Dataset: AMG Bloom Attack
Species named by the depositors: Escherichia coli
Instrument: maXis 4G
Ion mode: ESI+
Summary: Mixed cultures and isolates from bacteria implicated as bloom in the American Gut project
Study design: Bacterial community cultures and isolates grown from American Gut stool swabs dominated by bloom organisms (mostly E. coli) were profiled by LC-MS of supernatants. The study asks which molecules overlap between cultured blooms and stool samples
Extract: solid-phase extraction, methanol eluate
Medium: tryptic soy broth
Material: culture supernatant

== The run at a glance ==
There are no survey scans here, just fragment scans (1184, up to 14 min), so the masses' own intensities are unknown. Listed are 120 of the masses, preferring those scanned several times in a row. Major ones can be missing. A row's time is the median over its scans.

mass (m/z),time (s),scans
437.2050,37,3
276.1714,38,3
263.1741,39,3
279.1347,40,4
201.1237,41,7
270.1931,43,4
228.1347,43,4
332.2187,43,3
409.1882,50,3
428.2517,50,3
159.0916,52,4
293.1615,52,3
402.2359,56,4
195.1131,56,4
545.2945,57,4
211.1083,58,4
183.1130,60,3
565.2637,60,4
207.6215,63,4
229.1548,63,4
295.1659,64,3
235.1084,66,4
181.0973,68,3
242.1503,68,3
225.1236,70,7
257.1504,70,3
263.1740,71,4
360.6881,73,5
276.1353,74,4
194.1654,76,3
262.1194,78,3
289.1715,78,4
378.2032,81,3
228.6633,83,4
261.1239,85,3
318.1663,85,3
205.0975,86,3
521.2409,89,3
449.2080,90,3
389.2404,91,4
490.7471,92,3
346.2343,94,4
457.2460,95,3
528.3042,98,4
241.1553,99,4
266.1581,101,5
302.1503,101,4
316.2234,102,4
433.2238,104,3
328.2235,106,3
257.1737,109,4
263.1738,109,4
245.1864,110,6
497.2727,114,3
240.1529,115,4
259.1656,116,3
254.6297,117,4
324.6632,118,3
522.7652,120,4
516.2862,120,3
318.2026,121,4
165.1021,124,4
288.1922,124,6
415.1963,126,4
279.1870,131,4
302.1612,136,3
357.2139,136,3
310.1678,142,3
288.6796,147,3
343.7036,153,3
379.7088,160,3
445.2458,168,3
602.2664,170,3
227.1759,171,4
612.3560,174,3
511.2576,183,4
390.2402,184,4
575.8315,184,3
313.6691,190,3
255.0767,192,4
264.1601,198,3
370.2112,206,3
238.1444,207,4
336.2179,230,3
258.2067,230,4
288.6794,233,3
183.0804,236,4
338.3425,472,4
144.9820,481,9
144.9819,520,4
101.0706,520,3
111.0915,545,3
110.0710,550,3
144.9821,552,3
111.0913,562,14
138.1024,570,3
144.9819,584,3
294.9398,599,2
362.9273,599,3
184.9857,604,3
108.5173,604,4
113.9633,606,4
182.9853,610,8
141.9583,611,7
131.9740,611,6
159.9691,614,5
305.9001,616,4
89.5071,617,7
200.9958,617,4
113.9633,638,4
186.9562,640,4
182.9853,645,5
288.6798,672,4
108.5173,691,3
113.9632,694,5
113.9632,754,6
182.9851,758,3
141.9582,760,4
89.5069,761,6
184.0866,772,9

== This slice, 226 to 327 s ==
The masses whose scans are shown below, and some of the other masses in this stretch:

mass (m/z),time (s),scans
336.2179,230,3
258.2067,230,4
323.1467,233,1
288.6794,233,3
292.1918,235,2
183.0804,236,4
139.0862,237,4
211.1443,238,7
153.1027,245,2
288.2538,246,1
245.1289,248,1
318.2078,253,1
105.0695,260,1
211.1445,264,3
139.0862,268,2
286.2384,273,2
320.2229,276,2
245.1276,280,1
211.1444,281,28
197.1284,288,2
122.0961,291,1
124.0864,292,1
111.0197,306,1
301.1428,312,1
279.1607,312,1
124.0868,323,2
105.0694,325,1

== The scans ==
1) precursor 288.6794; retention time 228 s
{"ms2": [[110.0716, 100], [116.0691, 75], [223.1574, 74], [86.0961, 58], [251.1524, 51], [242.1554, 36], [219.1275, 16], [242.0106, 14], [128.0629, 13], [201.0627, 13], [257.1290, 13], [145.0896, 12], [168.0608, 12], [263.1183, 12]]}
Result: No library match. No formula scored well. By mass alone: 86.0961 C5H12N+. Commonly read as 86.0961 (leucine or isoleucine immonium), though other structures fit.

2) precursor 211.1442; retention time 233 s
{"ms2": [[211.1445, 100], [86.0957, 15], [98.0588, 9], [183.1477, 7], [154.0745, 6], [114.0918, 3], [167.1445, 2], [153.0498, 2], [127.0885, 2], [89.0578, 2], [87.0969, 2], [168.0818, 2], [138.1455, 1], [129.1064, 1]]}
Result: Ion formula C11H19N2O2+; adduct and structure open. (p = 0.98). Likely class: Carboxylic acids and derivatives.
Possible structures for C11H18N2O2 [M+H]+ (probability):
Cyclo(proline-leucine), CC(C)CC1NC(=O)C2CCCN2C1=O (0.34)
CCCCC1NC(=O)C2CCCN2C1=O (0.03)
other (0.63)
Fragment ions:
86.0957 C5H12N+ (loss of C6H7NO2)
98.0588 C5H8NO+ (loss of C6H11NO)
114.0918 C6H12NO+ (loss of C5H7NO)
183.1477 C10H19N2O+ (loss of CO)
211.1445 precursor

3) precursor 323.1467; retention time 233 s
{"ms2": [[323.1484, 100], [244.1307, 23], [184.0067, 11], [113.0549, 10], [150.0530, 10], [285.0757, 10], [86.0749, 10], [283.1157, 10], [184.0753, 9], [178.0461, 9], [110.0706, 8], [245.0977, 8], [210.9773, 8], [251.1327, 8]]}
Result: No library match. No formula scored well. Mass differences fit C6H6 to 245.0977.

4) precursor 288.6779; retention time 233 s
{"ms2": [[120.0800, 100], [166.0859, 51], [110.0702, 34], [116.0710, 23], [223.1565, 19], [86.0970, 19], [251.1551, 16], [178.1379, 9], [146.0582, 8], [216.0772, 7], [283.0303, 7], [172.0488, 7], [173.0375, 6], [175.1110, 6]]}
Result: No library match. No formula scored well. By mass alone: 86.0970 C5H12N+. Commonly read as 86.0970 (leucine or isoleucine immonium), though other structures fit.

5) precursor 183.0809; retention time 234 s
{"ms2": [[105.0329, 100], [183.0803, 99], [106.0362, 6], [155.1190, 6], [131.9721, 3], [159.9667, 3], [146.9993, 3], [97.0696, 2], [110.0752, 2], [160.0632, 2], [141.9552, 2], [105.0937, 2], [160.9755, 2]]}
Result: Likely Benzophenone, O=C(c1ccccc1)c1ccccc1 (C13H10O, [M+H]+). (p = 0.86). Likely class: Benzene and substituted derivatives. A better scan would help confirm this.
Possible structures for C13H10O [M+H]+ (probability):
Benzophenone, O=C(c1ccccc1)c1ccccc1 (0.86)
other (0.14)
Fragment ions:
105.0329 C7H5O+ benzoyl
183.0803 precursor

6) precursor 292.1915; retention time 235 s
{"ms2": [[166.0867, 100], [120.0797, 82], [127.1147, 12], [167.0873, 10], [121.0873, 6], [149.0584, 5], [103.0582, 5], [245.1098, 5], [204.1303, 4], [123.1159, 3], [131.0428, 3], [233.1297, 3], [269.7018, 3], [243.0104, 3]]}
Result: Likely formula C17H25NO3 ([M+H]+, ion C17H26NO3+). A better scan would help confirm this. (p = 0.91).
Possible structures for C17H25NO3 [M+H]+ (probability):
Phe-C8:0, CCCCCCCC(=O)NC(Cc1ccccc1)C(=O)O (0.19)
CC(C)CCCCC(=O)NC(Cc1ccccc1)C(=O)O (in silico) (0.03)
other (0.78)
Fragment ions:
120.0797 C8H10N+ (loss of C9H16O3)
149.0584 C9H9O2+ (loss of C8H17NO)
166.0867 C9H12NO2+ (loss of C8H14O)

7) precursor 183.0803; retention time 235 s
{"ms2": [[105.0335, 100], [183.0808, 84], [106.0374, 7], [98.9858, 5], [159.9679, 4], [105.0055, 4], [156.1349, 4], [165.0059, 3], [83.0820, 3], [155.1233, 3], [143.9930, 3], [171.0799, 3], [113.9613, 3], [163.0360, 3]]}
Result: Tentatively Benzophenone, O=C(c1ccccc1)c1ccccc1 (C13H10O, [M+H]+). (p = 0.57).
Possible structures for C13H10O [M+H]+ (probability):
Benzophenone, O=C(c1ccccc1)c1ccccc1 (0.57)
other (0.43)
Fragment ions:
105.0335 C7H5O+ (loss of C6H6)
183.0808 precursor

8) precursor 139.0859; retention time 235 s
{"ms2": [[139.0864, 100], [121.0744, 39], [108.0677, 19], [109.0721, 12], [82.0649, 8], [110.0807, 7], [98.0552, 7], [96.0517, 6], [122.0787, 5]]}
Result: Likely formula C7H10N2O ([M+H]+, ion C7H11N2O+). (p = 0.90).
Possible structures for C7H10N2O [M+H]+ (probability):
2-(3-methylpyrazin-2-yl)ethanol, Cc1nccnc1CCO (0.23)
2-(6-methylpyrazin-2-yl)ethanol, Cc1cncc(CCO)n1 (0.21)
2-(5-methylpyrazin-2-yl)ethanol, Cc1cnc(CCO)cn1 (0.05)
3-(2-methyl-1H-imidazol-5-yl)prop-2-en-1-ol, Cc1ncc(C=CCO)[nH]1 (0.03)
other (0.48)
Fragment ions:
82.0649 C5H8N+ (loss of C2H3NO)
121.0744 C7H9N2+ (loss of H2O)
139.0864 precursor

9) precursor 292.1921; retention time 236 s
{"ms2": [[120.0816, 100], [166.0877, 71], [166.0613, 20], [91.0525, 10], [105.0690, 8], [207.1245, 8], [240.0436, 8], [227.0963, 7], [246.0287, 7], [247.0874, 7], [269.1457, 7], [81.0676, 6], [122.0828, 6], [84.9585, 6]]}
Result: Tentatively Phe-C8:0, CCCCCCCC(=O)NC(Cc1ccccc1)C(=O)O or a related isomer (C17H25NO3, [M+H]+). A better scan would help confirm this. (p = 0.54).
Possible structures for C17H25NO3 [M+H]+ (probability):
Phe-C8:0, CCCCCCCC(=O)NC(Cc1ccccc1)C(=O)O (0.27)
other (0.73)
Fragment ions:
91.0525 C7H7+
105.0690 C8H9+ (loss of C9H17NO3)
120.0816 C8H10N+ (loss of C9H16O3)

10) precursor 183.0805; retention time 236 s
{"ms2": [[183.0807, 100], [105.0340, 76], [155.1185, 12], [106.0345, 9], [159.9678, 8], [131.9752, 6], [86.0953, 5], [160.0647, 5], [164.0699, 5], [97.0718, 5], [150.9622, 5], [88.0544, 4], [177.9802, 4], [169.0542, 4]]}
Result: Tentatively Benzophenone, O=C(c1ccccc1)c1ccccc1 (C13H10O, [M+H]+). (p = 0.61). Likely class: Benzene and substituted derivatives.
Possible structures for C13H10O [M+H]+ (probability):
Benzophenone, O=C(c1ccccc1)c1ccccc1 (0.61)
other (0.39)
Fragment ions:
105.0340 C7H5O+ (loss of C6H6)
183.0807 precursor

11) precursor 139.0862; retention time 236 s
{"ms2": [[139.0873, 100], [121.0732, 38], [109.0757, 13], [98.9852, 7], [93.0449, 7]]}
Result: Likely formula C7H10N2O ([M+H]+, ion C7H11N2O+).

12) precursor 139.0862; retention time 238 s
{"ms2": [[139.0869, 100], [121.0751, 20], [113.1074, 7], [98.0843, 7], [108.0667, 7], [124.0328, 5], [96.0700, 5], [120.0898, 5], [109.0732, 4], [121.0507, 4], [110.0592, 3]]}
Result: Likely formula C7H10N2O ([M+H]+, ion C7H11N2O+). (p = 0.84).
Possible structures for C7H10N2O [M+H]+ (probability):
4-(1H-imidazol-5-yl)but-3-en-1-ol, OCCC=Cc1cnc[nH]1 (0.20)
4-(1H-imidazol-2-yl)but-3-en-1-ol, OCCC=Cc1ncc[nH]1 (0.10)
3-(2-methyl-1H-imidazol-5-yl)prop-2-en-1-ol, Cc1ncc(C=CCO)[nH]1 (0.06)
other (0.64)
Fragment ions:
110.0592 C6H8NO+ (loss of CH3N)
121.0751 C7H9N2+ (loss of H2O)
139.0869 precursor

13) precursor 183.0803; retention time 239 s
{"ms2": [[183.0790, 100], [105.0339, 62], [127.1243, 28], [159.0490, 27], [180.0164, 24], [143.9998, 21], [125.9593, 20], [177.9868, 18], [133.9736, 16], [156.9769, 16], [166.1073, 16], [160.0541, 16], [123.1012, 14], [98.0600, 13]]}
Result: Ion formula probably C13H11O+. Much of the strong signal is not assigned to this ion.

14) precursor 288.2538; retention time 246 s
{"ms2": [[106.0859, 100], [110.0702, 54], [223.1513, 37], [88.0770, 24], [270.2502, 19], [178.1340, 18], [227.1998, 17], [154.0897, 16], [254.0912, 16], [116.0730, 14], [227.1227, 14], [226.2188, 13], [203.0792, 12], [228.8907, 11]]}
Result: Tentatively Lauryl diethanolamide, CCCCCCCCCCCC(=O)N(CCO)CCO or a related isomer (C16H33NO3, [M+H]+). Much of the strong signal is not assigned to this ion.

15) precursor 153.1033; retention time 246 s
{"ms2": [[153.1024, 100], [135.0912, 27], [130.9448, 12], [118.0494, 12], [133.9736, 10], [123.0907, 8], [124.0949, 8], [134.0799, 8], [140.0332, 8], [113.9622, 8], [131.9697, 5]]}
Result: Ion formula C8H13N2O+; adduct and structure open. A better scan would help confirm this.

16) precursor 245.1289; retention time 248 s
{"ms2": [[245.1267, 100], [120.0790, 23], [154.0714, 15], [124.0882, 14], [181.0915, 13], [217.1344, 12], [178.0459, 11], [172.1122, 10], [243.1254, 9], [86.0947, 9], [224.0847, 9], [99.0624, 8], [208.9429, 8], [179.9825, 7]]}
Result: Likely formula C14H16N2O2 ([M+H]+, ion C14H17N2O2+).

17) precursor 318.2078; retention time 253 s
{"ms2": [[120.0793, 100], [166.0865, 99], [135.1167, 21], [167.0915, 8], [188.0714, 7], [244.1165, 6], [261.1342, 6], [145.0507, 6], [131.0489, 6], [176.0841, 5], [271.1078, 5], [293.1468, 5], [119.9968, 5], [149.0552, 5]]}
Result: Ion formula C19H28NO3+; adduct and structure open. (p = 1.00). Likely class: Carboxylic acids and derivatives.
Fragment ions:
120.0793 C8H10N+ (loss of C11H18O3)
131.0489 C9H7O+ (loss of C10H21NO2)
135.1167 C10H15+ (loss of C9H13NO3)
166.0865 C9H12NO2+ (loss of C10H16O)
188.0714 C11H10NO2+ (loss of C8H18O)

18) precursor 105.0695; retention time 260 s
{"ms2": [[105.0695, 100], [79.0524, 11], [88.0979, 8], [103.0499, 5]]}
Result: Ion formula probably C8H9+.

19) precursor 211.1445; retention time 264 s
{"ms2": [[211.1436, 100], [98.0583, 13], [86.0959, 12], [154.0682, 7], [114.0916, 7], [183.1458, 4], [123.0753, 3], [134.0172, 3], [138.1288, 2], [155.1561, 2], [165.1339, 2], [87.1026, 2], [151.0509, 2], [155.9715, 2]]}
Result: Tentatively Cyclo(proline-leucine), CC(C)CC1NC(=O)C2CCCN2C1=O or a related isomer (C11H18N2O2, [M+H]+). (p = 0.57). Likely class: Carboxylic acids and derivatives.
Fragment ions:
86.0959 C5H12N+ (loss of C6H7NO2)
98.0583 C5H8NO+ (loss of C6H11NO)
114.0916 C6H12NO+ (loss of C5H7NO)
138.1288 C9H16N+ (loss of C2H3NO2)
211.1436 precursor

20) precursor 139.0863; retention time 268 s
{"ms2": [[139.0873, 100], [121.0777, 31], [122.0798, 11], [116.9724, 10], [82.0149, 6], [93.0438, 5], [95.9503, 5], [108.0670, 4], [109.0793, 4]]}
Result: Ion formula C7H11N2O+; adduct and structure open. A better scan would help confirm this.

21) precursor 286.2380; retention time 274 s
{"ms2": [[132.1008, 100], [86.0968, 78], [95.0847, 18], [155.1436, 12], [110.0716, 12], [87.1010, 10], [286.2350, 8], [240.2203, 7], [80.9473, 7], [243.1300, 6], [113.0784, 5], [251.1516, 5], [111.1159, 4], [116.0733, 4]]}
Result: Tentatively 2-(decanoylamino)hexanoic acid, CCCCCCCCCC(=O)NC(CCCC)C(=O)O or a related isomer (C16H31NO3, [M+H]+). (p = 0.51). Likely class: Carboxylic acids and derivatives.
Fragment ions:
86.0968 C5H12N+
95.0847 C7H11+ (loss of C9H21NO3)
132.1008 C6H14NO2+ (loss of C10H18O)
155.1436 C10H19O+ (loss of C6H13NO2)
286.2350 precursor

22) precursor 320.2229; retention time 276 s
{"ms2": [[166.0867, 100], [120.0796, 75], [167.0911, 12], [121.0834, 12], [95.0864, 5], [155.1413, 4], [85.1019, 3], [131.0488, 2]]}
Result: Level 2: Phe-C10:0 | C19H29NO3 | [M+H]+ | CCCCCCCCCC(=O)NC(Cc1ccccc1)C(=O)O.
Fragment ions:
85.1019 C6H13+
95.0864 C7H11+
120.0796 C8H10N+ phenylalanine immonium
131.0488 C9H7O+ (loss of C10H23NO2)
155.1413 C10H19O+ (*C(=O)CCCCCCCCC)
166.0867 C9H12NO2+ (*NC(Cc1ccccc1)C(=O)O)

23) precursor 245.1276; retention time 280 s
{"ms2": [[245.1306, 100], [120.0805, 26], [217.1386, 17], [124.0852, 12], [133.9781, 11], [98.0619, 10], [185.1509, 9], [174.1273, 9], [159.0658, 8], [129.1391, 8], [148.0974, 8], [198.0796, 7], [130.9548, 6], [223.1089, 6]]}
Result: Ion formula C14H17N2O2+; adduct and structure open. A better scan would help confirm this.

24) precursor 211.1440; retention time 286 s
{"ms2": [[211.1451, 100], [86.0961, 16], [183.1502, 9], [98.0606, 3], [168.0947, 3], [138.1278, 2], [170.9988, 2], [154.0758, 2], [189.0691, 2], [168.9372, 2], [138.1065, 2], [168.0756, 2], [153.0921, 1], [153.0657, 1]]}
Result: Ion formula C11H19N2O2+; adduct and structure open. (p = 0.93). Likely class: Carboxylic acids and derivatives.
Fragment ions:
86.0961 C5H12N+ (loss of C6H7NO2)
98.0606 C5H8NO+ (loss of C6H11NO)
138.1278 C9H16N+ (loss of C2H3NO2)
153.0657 C7H9N2O2+ (loss of C4H10)
153.0921 C9H13O2+ (loss of C2H6N2)
183.1502 C10H19N2O+ (loss of CO)
211.1451 precursor

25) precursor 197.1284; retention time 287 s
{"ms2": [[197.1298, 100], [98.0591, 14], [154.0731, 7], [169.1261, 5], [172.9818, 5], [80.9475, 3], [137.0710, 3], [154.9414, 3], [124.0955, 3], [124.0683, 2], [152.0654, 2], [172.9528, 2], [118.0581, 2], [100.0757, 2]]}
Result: Ion formula probably C10H17N2O2+.

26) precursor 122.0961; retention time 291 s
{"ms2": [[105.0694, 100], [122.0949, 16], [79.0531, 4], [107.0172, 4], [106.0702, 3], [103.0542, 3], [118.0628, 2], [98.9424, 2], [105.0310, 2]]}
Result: Ion formula C8H12N+; adduct and structure open. (p = 1.00). Likely class: Benzene and substituted derivatives.
Fragment ions:
105.0694 C8H9+ (loss of NH3)
122.0949 precursor

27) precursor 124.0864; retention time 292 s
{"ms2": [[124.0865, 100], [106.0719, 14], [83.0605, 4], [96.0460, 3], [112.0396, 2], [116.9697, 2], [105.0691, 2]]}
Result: Ion formula probably C6H10N3+. A better scan would help confirm this.

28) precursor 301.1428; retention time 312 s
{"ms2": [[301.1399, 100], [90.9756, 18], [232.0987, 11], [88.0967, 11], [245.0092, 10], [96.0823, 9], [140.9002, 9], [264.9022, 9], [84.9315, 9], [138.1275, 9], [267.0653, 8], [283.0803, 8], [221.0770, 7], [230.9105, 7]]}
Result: Ion formula probably C16H22NaO4+. A better scan would help confirm this.

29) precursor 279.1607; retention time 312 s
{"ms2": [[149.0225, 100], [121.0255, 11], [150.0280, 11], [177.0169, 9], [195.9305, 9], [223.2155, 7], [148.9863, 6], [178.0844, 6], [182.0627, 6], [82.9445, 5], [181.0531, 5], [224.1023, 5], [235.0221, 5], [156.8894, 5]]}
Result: Likely formula C16H22O4 ([M+H]+, ion C16H23O4+). (p = 0.87). Likely class: Benzene and substituted derivatives.
Possible structures for C16H22O4 [M+H]+ (probability):
Dibutyl phthalate, CCCCOC(=O)c1ccccc1C(=O)OCCCC (0.34)
Diisobutyl phthalate, CC(C)COC(=O)c1ccccc1C(=O)OCC(C)C (0.05)
other (0.61)
Fragment ions:
149.0225 C8H5O3+ (loss of C8H18O)

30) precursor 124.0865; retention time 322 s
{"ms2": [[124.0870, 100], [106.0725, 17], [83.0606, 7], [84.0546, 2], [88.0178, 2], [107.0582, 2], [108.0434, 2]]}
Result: Ion formula C6H10N3+; adduct and structure open.

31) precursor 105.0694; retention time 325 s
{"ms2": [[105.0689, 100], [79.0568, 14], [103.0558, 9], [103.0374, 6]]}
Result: Ion formula C8H9+; adduct and structure open. A better scan would help confirm this.

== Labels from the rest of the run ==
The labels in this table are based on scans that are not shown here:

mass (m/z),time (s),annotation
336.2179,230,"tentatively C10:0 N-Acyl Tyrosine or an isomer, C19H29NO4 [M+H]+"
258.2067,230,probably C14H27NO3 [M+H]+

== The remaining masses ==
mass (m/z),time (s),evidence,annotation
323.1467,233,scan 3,unknown
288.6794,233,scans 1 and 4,unknown
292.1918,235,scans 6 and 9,"tentatively Phe-C8:0 or an isomer, C17H25NO3 [M+H]+"
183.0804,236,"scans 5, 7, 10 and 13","likely Benzophenone, C13H10O [M+H]+, usually a lab contaminant"
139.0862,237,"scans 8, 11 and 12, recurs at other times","probably C7H10N2O [M+H]+ (perhaps background, or a peak's tail)"
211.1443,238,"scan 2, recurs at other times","C11H19N2O2+ (perhaps background, or a peak's tail)"
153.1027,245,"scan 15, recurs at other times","probably C8H13N2O+ (perhaps background, or a peak's tail)"
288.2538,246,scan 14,"tentatively Lauryl diethanolamide or an isomer, C16H33NO3 [M+H]+ (the spectrum may be mixed), usually a lab contaminant"
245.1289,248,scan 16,probably C14H16N2O2 [M+H]+
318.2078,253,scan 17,C19H28NO3+
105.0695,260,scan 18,tentatively C8H9+
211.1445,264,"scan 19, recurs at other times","tentatively Cyclo(proline-leucine) or an isomer, C11H18N2O2 [M+H]+ (perhaps background, or a peak's tail)"
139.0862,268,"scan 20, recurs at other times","probably C7H11N2O+ (perhaps background, or a peak's tail)"
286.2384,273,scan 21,"tentatively 2-(decanoylamino)hexanoic acid or an isomer, C16H31NO3 [M+H]+"
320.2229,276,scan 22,"putatively Phe-C10:0, C19H29NO3 [M+H]+"
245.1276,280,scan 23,probably C14H17N2O2+
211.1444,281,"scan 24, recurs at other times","C11H19N2O2+ (perhaps background, or a peak's tail)"
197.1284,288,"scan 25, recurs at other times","tentatively C10H17N2O2+ (perhaps background, or a peak's tail)"
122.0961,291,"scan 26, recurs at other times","C8H12N+ (perhaps background, or a peak's tail)"
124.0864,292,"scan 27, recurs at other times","tentatively C6H10N3+ (perhaps background, or a peak's tail)"
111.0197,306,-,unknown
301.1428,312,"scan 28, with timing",probably [M+Na]+ of the molecule that gives 279.1607 (C16H22O4)
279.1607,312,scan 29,probably C16H22O4 [M+H]+
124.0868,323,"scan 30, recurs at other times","probably C6H10N3+ (perhaps background, or a peak's tail)"
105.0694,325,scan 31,probably C8H9+

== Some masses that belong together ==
- At 312 s, 2 masses probably come from one molecule, C16H22O4: 279.1607 [M+H]+ and 301.1428 [M+Na]+.